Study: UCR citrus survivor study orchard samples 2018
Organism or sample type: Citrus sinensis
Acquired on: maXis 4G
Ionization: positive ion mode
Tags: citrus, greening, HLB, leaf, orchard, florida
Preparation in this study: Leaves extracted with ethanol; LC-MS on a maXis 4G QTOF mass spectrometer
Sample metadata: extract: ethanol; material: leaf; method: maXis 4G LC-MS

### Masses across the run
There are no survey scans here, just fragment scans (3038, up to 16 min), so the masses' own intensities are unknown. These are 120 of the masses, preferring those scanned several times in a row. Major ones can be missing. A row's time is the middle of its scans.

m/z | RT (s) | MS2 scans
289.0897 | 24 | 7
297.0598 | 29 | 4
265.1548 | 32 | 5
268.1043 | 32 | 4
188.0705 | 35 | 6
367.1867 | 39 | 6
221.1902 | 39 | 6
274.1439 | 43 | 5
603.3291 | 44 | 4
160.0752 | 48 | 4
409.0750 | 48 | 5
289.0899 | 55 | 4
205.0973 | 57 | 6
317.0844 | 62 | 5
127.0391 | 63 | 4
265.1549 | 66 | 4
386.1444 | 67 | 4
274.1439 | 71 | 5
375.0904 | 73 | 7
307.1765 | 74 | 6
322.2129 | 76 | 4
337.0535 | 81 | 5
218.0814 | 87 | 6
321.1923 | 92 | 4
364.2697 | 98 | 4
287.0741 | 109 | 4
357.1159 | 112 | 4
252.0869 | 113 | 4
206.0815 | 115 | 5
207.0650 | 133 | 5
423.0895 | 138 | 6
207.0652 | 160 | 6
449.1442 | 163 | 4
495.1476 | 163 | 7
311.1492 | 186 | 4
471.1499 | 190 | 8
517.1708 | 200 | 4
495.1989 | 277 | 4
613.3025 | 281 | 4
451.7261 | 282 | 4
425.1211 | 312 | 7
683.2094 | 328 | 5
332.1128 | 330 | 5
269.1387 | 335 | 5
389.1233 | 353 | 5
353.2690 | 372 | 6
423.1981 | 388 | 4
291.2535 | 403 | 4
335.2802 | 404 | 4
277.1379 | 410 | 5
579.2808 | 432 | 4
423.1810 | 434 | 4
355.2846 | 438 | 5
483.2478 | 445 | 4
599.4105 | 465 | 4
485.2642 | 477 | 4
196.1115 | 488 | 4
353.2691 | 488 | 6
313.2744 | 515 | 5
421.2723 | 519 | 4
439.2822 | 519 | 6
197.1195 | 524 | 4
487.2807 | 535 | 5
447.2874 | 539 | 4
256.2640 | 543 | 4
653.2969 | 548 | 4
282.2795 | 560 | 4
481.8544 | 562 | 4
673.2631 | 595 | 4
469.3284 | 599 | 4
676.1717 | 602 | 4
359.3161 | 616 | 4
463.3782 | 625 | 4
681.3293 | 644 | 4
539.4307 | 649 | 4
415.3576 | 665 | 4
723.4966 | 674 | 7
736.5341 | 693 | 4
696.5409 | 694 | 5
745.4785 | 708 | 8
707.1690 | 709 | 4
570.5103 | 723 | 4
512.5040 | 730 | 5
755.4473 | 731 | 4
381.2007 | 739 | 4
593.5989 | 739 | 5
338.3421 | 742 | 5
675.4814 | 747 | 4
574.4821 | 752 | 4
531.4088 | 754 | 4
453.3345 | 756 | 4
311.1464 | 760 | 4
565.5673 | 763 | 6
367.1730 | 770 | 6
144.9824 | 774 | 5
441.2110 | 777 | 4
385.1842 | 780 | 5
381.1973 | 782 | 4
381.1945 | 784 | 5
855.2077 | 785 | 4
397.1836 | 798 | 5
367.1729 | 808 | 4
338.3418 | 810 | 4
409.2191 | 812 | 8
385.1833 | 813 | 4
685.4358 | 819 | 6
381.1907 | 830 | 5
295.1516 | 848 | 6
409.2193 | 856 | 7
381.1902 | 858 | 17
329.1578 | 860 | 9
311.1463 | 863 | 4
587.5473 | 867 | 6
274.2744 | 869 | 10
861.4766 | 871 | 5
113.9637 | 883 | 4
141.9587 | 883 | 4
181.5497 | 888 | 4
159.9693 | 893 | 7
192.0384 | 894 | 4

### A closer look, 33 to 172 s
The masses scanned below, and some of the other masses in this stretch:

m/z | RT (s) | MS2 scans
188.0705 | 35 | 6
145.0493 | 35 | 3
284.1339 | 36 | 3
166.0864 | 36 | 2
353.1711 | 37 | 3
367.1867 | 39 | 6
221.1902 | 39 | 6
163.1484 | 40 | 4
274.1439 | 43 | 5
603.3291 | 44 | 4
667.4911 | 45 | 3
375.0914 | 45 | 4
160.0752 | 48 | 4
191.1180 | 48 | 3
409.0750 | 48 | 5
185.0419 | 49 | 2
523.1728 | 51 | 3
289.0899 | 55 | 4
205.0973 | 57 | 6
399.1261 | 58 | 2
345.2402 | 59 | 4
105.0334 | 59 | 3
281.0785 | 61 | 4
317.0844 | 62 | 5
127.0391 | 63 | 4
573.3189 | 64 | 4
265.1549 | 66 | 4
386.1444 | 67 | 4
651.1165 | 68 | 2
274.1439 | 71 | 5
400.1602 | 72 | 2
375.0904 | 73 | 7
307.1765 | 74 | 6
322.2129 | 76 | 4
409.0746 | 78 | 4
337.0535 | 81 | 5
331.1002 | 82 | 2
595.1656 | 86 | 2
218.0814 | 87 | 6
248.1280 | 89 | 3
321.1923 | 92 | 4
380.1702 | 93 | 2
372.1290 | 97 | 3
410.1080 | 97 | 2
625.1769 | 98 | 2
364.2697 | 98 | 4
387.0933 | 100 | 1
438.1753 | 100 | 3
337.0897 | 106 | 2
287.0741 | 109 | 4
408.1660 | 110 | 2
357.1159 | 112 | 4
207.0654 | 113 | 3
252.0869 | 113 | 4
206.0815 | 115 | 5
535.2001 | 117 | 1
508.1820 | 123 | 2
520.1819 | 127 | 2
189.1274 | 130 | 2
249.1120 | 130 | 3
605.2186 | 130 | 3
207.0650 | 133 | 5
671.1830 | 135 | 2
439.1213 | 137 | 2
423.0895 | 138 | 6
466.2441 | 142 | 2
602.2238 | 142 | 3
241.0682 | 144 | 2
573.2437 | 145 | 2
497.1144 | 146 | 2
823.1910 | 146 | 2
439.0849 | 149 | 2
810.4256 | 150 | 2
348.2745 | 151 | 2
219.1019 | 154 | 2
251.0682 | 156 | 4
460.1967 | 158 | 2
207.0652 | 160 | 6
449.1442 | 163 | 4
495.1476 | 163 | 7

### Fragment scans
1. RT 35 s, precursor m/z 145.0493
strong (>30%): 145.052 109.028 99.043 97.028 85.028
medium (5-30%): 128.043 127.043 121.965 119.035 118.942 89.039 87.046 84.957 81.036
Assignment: Composition C6H9O4+; not identified further.
Annotated peaks: 85.028 C4H5O2+ (loss of C2H4O2); 97.028 C5H5O2+ (loss of CH4O2); 99.043 C5H7O2+ (loss of CH2O2); 109.028 C6H5O2+ (loss of 2 H2O); 119.035 C4H7O4+ (loss of C2H2)

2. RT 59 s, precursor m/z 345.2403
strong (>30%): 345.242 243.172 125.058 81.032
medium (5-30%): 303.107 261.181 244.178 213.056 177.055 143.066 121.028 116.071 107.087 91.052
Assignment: Ion formula probably C20H34NaO3+.
Structure candidates for C20H34O3 [M+Na]+, most likely first: CC1=CCC2(C)CCC(O)(C(C)C)C2C(OC(=O)CC(C)C)C1: 7%; CCC(C)C(=O)OC(C)(C)C12CC3CC(C1)C(C(C)(C)O)(C3)C2: 4%; other: 89%
Annotated peaks: 81.032 C3H6NaO+; 121.028 C7H5O2+; 125.058 C5H10NaO2+; 243.172 C15H24NaO+; 345.242 C20H34NaO3+ (precursor)

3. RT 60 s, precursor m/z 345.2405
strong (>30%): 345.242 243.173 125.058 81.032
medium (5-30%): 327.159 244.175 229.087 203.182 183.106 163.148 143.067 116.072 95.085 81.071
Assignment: Ion formula probably C20H34NaO3+.
Structure candidates for C20H34O3 [M+Na]+, most likely first: CC1=CCC2(C)CCC(O)(C(C)C)C2C(OC(=O)CC(C)C)C1: 7%; CCC(C)C(=O)OC(C)(C)C12CC3CC(C1)C(C(C)(C)O)(C3)C2: 4%; other: 89%
Annotated peaks: 81.032 C3H6NaO+; 81.071 C6H9+; 95.085 C7H11+; 125.058 C5H10NaO2+; 143.067 C5H12NaO3+; 163.148 C12H19+; 243.173 C17H23O+; 345.242 C20H34NaO3+ (precursor)

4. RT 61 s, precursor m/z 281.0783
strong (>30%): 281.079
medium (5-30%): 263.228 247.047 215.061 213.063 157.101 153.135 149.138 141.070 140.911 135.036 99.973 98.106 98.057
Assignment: Ion formula probably C15H14NaO4+. This scan alone may not settle the call.

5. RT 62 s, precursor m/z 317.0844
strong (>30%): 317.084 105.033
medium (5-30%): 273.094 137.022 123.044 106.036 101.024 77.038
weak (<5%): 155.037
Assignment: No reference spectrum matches. Formula: undetermined. Low-mass fragments fit 123.044 C7H7O2+, 101.024 C4H5O3+, 77.038 C6H5+.

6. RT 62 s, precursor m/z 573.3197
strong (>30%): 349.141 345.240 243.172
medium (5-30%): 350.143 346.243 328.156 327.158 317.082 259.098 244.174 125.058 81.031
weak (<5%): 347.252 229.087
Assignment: Ion formula probably C34H46NaO6+.
Annotated peaks: 81.031 C3H6NaO+; 125.058 C5H10NaO2+; 243.172 C15H24NaO+; 327.158 C20H23O4+; 345.240 C20H34NaO3+; 349.141 C20H22NaO4+

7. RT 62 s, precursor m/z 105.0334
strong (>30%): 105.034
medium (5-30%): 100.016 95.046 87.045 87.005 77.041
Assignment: Ion formula probably C7H5O+.

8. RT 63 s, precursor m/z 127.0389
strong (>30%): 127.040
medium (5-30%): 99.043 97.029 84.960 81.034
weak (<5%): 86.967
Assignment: Composition C6H7O3+; not identified further.

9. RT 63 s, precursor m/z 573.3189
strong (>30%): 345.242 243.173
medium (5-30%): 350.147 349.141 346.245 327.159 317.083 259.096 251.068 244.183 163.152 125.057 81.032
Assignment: Ion formula probably C34H46NaO6+.
Annotated peaks: 81.032 C3H6NaO+; 125.057 C5H10NaO2+; 243.173 C15H24NaO+; 251.068 C14H12NaO3+; 259.096 C15H15O4+; 327.159 C20H23O4+; 345.242 C22H33O3+; 349.141 C20H22NaO4+

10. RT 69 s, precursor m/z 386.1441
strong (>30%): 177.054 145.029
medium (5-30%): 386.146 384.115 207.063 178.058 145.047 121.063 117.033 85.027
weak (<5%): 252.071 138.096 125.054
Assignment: Composition C17H24NO9+; not identified further.
Structure candidates for C17H20O9 [M+NH4]+, most likely first: 3-O-Feruloylquinic acid, COc1cc(C=CC(=O)OC2CC(O)(C(=O)O)CC(O)C2O)ccc1O: 26%; COc1cc(C=CC(=O)OC2CC(O)(OC=O)CC(O)C2O)ccc1O: 4%; 4-Feruloylquinic acid, COc1cc(C=CC(=O)OC2C(O)CC(O)(C(=O)O)CC2O)ccc1O: 4%; other: 66%
Annotated peaks: 117.033 C8H5O+; 145.029 C9H5O2+; 177.054 C10H9O3+; 252.071 C8H14NO8+; 386.146 C17H24NO9+ (precursor)

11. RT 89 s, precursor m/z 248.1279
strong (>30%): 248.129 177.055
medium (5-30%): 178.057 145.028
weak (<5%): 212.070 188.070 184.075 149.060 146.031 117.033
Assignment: Composition C14H18NO3+; not identified further. Class: Cinnamic acids and derivatives.
Annotated peaks: 117.033 C8H5O+; 145.028 C9H5O2+; 149.060 C9H9O2+ (loss of C5H9NO); 177.055 C10H9O3+ (loss of C4H9N); 184.075 C12H10NO+; 188.070 C11H10NO2+ (loss of C3H8O)

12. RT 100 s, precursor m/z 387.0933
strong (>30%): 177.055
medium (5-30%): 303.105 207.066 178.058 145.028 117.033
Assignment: Ion C16H19O11+, likely [M+H]+ of C16H18O11; structure open.
Annotated peaks: 117.033 C8H5O+; 145.028 C9H5O2+; 177.055 C10H9O3+

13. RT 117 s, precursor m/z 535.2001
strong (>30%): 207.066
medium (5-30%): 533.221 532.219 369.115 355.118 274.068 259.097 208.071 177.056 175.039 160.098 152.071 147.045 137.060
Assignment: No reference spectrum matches. Formula: undetermined. Low-mass fragments fit 152.071 C8H10NO2+.

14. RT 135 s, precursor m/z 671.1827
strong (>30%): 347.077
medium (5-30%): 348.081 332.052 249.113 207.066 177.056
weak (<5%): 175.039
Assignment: Composition C29H35O18+; not identified further. Class: Flavonoids.
Annotated peaks: 175.039 C10H7O3+; 207.066 C11H11O4+; 332.052 C16H12O8+•; 347.077 C17H15O8+

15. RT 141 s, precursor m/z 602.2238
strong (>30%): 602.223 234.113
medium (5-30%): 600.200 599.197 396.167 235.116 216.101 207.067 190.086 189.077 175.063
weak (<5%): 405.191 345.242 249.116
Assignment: Ion formula probably C30H36NO12+.
Annotated peaks: 190.086 C11H12NO2+; 216.101 C13H14NO2+; 234.113 C13H16NO3+; 405.191 C22H29O7+; 602.223 C30H36NO12+ (precursor)

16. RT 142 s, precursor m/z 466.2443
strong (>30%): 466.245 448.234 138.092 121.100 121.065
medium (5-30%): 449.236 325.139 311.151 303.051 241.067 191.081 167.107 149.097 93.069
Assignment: Ion formula probably C24H36NO8+. This scan alone may not settle the call.
Structure candidates for C24H35NO8 [M+H]+, most likely first: COCCC(CC1(C(=O)NC(COCc2cccc(OC)c2)CC(=O)O)CCCC1)C(=O)O: 7%; O=C(C=CC=CCCCCCOC1OC(CO)C(O)C(O)C1O)NCCc1ccc(O)cc1 (in silico): 6%; COCCC(CC1(C(=O)NC(COCc2ccc(OC)cc2)CC(=O)O)CCCC1)C(=O)O: 5%; other: 82%
Annotated peaks: 121.065 C8H9O+; 121.100 C9H13+; 138.092 C8H12NO+; 167.107 C10H15O2+; 448.234 C24H34NO7+ (loss of H2O); 466.245 C24H36NO8+ (precursor)

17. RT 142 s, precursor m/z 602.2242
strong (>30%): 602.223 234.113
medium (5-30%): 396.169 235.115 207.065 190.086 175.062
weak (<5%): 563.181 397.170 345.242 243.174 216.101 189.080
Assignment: Ion formula probably C30H36NO12+.
Annotated peaks: 190.086 C11H12NO2+; 207.065 C11H11O4+; 216.101 C13H14NO2+; 234.113 C13H16NO3+; 243.174 C17H23O+; 602.223 C30H36NO12+ (precursor)

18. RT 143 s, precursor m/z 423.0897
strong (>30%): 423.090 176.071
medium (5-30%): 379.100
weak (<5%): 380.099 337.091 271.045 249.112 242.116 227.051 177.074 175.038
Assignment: Ion formula probably C17H20NaO11+.

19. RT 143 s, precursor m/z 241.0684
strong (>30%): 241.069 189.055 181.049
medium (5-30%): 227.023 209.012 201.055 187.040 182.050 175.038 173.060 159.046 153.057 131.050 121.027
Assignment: Ion formula probably C9H14NaO6+. This scan alone may not settle the call.

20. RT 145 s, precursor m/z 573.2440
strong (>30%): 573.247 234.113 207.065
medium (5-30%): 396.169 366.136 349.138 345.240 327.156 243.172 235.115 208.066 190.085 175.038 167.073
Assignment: Ion formula probably C29H37N2O10+. This scan alone may not settle the call.
Annotated peaks: 167.073 C12H9N+•; 207.065 C11H11O4+; 234.113 C13H16NO3+; 327.156 C15H23N2O6+; 349.138 C17H21N2O6+; 396.169 C22H24N2O5+•; 573.247 C29H37N2O10+ (precursor)

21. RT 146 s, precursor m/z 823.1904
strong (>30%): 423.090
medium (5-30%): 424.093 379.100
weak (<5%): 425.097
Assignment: Composition C34H40NaO22+; not identified further.
Annotated peaks: 379.100 C16H20NaO9+

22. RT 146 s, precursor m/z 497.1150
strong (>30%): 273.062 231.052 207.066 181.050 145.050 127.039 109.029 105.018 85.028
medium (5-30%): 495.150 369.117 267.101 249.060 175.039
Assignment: Ion formula probably C18H25O16+. This scan alone may not settle the call.
Annotated peaks: 85.028 C4H5O2+; 105.018 C3H5O4+; 109.029 C6H5O2+; 127.039 C6H7O3+; 145.050 C6H9O4+; 175.039 C10H7O3+; 181.050 C9H9O4+; 207.066 C11H11O4+; 249.060 C9H13O8+

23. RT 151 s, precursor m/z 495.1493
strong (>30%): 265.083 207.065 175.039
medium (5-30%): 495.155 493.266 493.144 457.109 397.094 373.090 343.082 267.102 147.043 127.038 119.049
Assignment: Ion formula probably C21H28NaO12+. This scan alone may not settle the call.
Structure candidates for C21H28O12 [M+Na]+, most likely first: COc1cc(C=CC(=O)OCC2OC(OC(C)(C)C(=O)O)C(O)C(O)C2O)cc(OC)c1O: 23%; other: 77%
Annotated peaks: 119.049 C8H7O+; 127.038 C6H7O3+; 175.039 C10H7O3+; 207.065 C11H11O4+; 265.083 C15H14NaO3+; 267.102 C17H15O3+; 343.082 C18H15O7+

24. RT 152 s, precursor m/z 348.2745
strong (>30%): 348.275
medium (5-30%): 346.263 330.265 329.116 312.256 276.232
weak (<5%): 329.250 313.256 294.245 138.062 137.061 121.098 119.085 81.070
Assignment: Ion formula probably C18H38NO5+.

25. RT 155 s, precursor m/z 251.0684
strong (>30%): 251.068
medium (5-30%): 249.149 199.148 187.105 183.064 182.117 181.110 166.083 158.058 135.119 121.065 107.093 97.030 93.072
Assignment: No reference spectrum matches. Formula: undetermined. Low-mass fragments fit 121.065 C8H9O+.

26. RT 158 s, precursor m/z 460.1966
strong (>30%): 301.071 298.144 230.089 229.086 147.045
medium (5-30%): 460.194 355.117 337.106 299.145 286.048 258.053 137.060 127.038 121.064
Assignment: Ion C24H30NO8+, likely [M+H]+ of C24H29NO8; structure open.
Structure candidates for C24H29NO8 [M+H]+, most likely first: CN(CCc1ccc(OC2OC(CO)C(O)C(O)C2O)cc1)C(=O)C=Cc1ccc(O)cc1 (in silico): 19%; other: 81%
Annotated peaks: 121.064 C8H9O+; 127.038 C6H7O3+; 137.060 C8H9O2+; 147.045 C9H7O2+; 229.086 C14H13O3+; 286.048 C15H10O6+•; 298.144 C18H20NO3+; 301.071 C16H13O6+; 355.117 C20H19O6+; 460.194 C24H30NO8+ (precursor)

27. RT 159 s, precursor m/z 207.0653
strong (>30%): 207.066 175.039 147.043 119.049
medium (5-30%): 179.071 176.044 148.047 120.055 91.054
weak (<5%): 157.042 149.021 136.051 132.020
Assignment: Ion C11H11O4+, likely [M+H]+ of C11H10O4; structure open. This scan alone may not settle the call.
Annotated peaks: 91.054 C7H7+; 119.049 C8H7O+ (loss of C3H4O3); 147.043 C9H7O2+ (loss of C2H4O2); 175.039 C10H7O3+ (loss of CH4O); 179.071 C10H11O3+ (loss of CO); 207.066 C11H11O4+ (precursor)

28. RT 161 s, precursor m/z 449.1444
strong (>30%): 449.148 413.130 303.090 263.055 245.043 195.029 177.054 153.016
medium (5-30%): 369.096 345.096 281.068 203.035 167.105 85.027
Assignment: Ion C22H25O10+, likely [M+H]+ of C22H24O10; structure open.

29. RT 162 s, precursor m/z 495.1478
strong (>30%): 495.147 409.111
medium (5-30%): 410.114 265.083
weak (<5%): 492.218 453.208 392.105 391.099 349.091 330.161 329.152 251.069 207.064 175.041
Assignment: Tentatively COc1cc(C=CC(=O)OCC2OC(OC(C)(C)C(=O)O)C(O)C(O)C2O)cc(OC)c1O or a related isomer (C21H28O12, [M+Na]+).
Annotated peaks: 251.069 C16H11O3+; 265.083 C15H14NaO3+; 349.091 C17H17O8+; 391.099 C17H20NaO9+; 409.111 C17H22NaO10+ (loss of C4H6O2); 495.147 C21H28NaO12+ (precursor)

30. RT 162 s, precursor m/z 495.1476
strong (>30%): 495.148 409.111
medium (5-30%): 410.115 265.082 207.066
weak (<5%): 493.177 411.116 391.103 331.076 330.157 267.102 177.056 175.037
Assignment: Tentatively COc1cc(C=CC(=O)OCC2OC(OC(C)(C)C(=O)O)C(O)C(O)C2O)cc(OC)c1O or a related isomer (C21H28O12, [M+Na]+). Class: Cinnamic acids and derivatives.
Annotated peaks: 175.037 C8H8NaO3+; 207.066 C11H11O4+; 267.102 C17H15O3+; 391.103 C19H19O9+; 409.111 C17H22NaO10+ (loss of C4H6O2); 495.148 C21H28NaO12+ (precursor)

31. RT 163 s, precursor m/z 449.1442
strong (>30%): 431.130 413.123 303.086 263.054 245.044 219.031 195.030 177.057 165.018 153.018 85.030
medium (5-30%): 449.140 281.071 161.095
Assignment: Ion C22H25O10+, likely [M+H]+ of C22H24O10; structure open. Class: Flavonoids.
Structure candidates for C22H24O10 [M+H]+, most likely first: COc1ccc(C2CC(=O)c3c(O)cc(OC4OC(C)C(O)C(O)C4O)cc3O2)cc1O: 14%; COc1cc(C2CC(=O)c3c(cc(O)cc3OC3OC(C)C(O)C(O)C3O)O2)ccc1O: 9%; COc1ccc(C2CC(=O)c3c(O)cc(O)c(C4CC(O)C(O)C(CO)O4)c3O2)cc1O: 5%; other: 72%
Annotated peaks: 153.018 C7H5O4+; 165.018 C8H5O4+; 195.030 C9H7O5+; 245.044 C13H9O5+; 263.054 C13H11O6+; 303.086 C16H15O6+; 413.123 C22H21O8+ (loss of 2 H2O); 449.140 C22H25O10+ (precursor)

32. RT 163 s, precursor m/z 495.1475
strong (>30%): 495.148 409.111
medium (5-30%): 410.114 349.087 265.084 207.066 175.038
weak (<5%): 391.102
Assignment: Likely COc1cc(C=CC(=O)OCC2OC(OC(C)(C)C(=O)O)C(O)C(O)C2O)cc(OC)c1O or a close isomer (C21H28O12, [M+Na]+). Class: Cinnamic acids and derivatives.
Annotated peaks: 175.038 C10H7O3+; 207.066 C11H11O4+; 265.084 C15H14NaO3+; 391.102 C19H19O9+; 409.111 C17H22NaO10+ (loss of C4H6O2); 495.148 C21H28NaO12+ (precursor)

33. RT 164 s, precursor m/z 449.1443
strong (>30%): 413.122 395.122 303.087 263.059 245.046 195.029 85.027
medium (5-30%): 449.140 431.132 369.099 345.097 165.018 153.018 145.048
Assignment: Ion C22H25O10+, likely [M+H]+ of C22H24O10; structure open.
Structure candidates for C22H24O10 [M+H]+, most likely first: COc1ccc(C2CC(=O)c3c(O)cc(OC4OC(C)C(O)C(O)C4O)cc3O2)cc1O: 10%; COc1cc(C2CC(=O)c3c(cc(O)cc3OC3OC(C)C(O)C(O)C3O)O2)ccc1O: 5%; COc1ccc(C2CC(=O)c3c(O)cc(O)c(C4CC(O)C(O)C(CO)O4)c3O2)cc1O: 4%; other: 81%
Annotated peaks: 85.027 C4H5O2+; 153.018 C7H5O4+; 165.018 C8H5O4+; 195.029 C9H7O5+; 303.087 C16H15O6+; 345.097 C18H17O7+; 413.122 C22H21O8+ (loss of 2 H2O); 431.132 C22H23O9+ (loss of H2O); 449.140 C22H25O10+ (precursor)

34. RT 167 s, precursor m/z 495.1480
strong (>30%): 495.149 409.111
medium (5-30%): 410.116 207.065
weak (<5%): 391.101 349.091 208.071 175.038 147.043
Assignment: Likely COc1cc(C=CC(=O)OCC2OC(OC(C)(C)C(=O)O)C(O)C(O)C2O)cc(OC)c1O or a close isomer (C21H28O12, [M+Na]+). Class: Cinnamic acids and derivatives.
Annotated peaks: 147.043 C7H8NaO2+; 207.065 C11H11O4+; 349.091 C17H17O8+; 495.149 C21H28NaO12+ (precursor)

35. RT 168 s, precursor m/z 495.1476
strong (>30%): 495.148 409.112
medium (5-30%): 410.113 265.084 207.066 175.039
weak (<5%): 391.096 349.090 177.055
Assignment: Likely COc1cc(C=CC(=O)OCC2OC(OC(C)(C)C(=O)O)C(O)C(O)C2O)cc(OC)c1O or a close isomer (C21H28O12, [M+Na]+). Class: Cinnamic acids and derivatives.
Annotated peaks: 175.039 C10H7O3+; 177.055 C10H9O3+; 265.084 C15H14NaO3+; 349.090 C15H18NaO8+; 495.148 C21H28NaO12+ (precursor)

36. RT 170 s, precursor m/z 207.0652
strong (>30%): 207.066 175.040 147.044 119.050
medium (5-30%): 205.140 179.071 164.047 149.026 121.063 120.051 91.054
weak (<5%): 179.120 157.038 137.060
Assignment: Composition C11H11O4+; not identified further. This scan alone may not settle the call.
Annotated peaks: 91.054 C7H7+; 119.050 C8H7O+ (loss of C3H4O3); 137.060 C8H9O2+ (loss of C3H2O2); 147.044 C9H7O2+ (loss of C2H4O2); 164.047 C9H8O3+•; 179.071 C10H11O3+ (loss of CO); 207.066 C11H11O4+ (precursor)

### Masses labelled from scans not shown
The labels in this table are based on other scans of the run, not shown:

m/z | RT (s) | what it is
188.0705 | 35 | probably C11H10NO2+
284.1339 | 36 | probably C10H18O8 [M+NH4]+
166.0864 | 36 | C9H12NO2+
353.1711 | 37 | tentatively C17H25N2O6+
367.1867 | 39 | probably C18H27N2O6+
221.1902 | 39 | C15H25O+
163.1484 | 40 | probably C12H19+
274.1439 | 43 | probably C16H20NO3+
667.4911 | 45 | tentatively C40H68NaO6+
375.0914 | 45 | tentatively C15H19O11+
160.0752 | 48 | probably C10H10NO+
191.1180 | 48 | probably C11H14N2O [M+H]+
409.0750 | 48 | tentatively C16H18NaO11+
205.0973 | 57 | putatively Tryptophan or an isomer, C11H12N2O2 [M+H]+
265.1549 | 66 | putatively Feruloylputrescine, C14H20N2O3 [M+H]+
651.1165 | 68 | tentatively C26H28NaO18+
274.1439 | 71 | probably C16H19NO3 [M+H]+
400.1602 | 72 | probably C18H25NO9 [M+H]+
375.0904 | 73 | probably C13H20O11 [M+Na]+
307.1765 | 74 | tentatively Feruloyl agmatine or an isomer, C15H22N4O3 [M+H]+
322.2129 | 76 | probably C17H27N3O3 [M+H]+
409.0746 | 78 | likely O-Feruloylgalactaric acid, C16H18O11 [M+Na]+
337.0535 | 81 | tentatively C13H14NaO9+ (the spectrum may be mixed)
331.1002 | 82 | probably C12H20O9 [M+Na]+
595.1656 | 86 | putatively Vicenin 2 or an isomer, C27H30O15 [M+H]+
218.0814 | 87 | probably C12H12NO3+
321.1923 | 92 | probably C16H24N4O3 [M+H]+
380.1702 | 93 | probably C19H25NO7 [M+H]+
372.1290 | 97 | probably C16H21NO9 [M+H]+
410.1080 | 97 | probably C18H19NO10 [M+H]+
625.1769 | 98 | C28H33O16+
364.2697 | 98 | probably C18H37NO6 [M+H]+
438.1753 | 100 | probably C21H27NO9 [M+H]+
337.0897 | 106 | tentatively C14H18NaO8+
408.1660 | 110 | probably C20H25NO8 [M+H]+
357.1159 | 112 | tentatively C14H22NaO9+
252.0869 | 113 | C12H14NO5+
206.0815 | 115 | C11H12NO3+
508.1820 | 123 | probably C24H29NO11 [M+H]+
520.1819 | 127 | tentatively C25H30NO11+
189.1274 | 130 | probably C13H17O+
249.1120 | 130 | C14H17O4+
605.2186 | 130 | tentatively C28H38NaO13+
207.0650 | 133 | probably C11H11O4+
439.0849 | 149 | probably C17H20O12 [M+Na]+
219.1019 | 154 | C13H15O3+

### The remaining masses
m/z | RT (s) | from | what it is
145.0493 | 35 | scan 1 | C6H9O4+
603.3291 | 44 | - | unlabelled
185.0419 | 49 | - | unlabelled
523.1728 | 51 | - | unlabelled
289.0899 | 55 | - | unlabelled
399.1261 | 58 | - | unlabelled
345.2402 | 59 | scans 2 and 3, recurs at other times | tentatively C20H34NaO3+ (perhaps background, or a peak's tail)
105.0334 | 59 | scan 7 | tentatively C7H5O+
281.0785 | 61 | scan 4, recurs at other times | tentatively C15H14NaO4+ (perhaps background, or a peak's tail)
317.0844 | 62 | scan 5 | unlabelled
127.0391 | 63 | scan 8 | probably C6H7O3+
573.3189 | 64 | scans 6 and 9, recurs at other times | tentatively C34H46NaO6+ (perhaps background, or a peak's tail)
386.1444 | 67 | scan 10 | C17H24NO9+
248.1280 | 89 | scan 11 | C14H18NO3+
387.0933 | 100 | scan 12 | probably C16H18O11 [M+H]+
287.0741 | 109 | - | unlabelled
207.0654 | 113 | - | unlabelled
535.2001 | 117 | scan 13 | unlabelled
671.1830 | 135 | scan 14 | C29H35O18+
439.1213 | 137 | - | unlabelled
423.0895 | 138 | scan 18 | tentatively C17H20NaO11+
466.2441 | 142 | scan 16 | tentatively C24H36NO8+
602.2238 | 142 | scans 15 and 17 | tentatively C30H36NO12+
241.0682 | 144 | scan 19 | tentatively C9H14NaO6+
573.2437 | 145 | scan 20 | tentatively C29H37N2O10+
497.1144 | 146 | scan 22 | tentatively C18H25O16+
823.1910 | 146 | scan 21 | C34H40NaO22+
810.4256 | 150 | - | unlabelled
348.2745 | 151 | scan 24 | tentatively C18H38NO5+
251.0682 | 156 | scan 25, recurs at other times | unlabelled (perhaps background, or a peak's tail)
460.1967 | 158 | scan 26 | probably C24H29NO8 [M+H]+
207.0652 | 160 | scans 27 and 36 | probably C11H10O4 [M+H]+
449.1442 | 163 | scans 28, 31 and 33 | probably C22H24O10 [M+H]+
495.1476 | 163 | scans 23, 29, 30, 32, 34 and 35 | likely COc1cc(C=CC(=O)OCC2OC(OC(C)(C)C(=O)O)C(O)C(O)C2O)cc(OC)c1O or an isomer, C21H28O12 [M+Na]+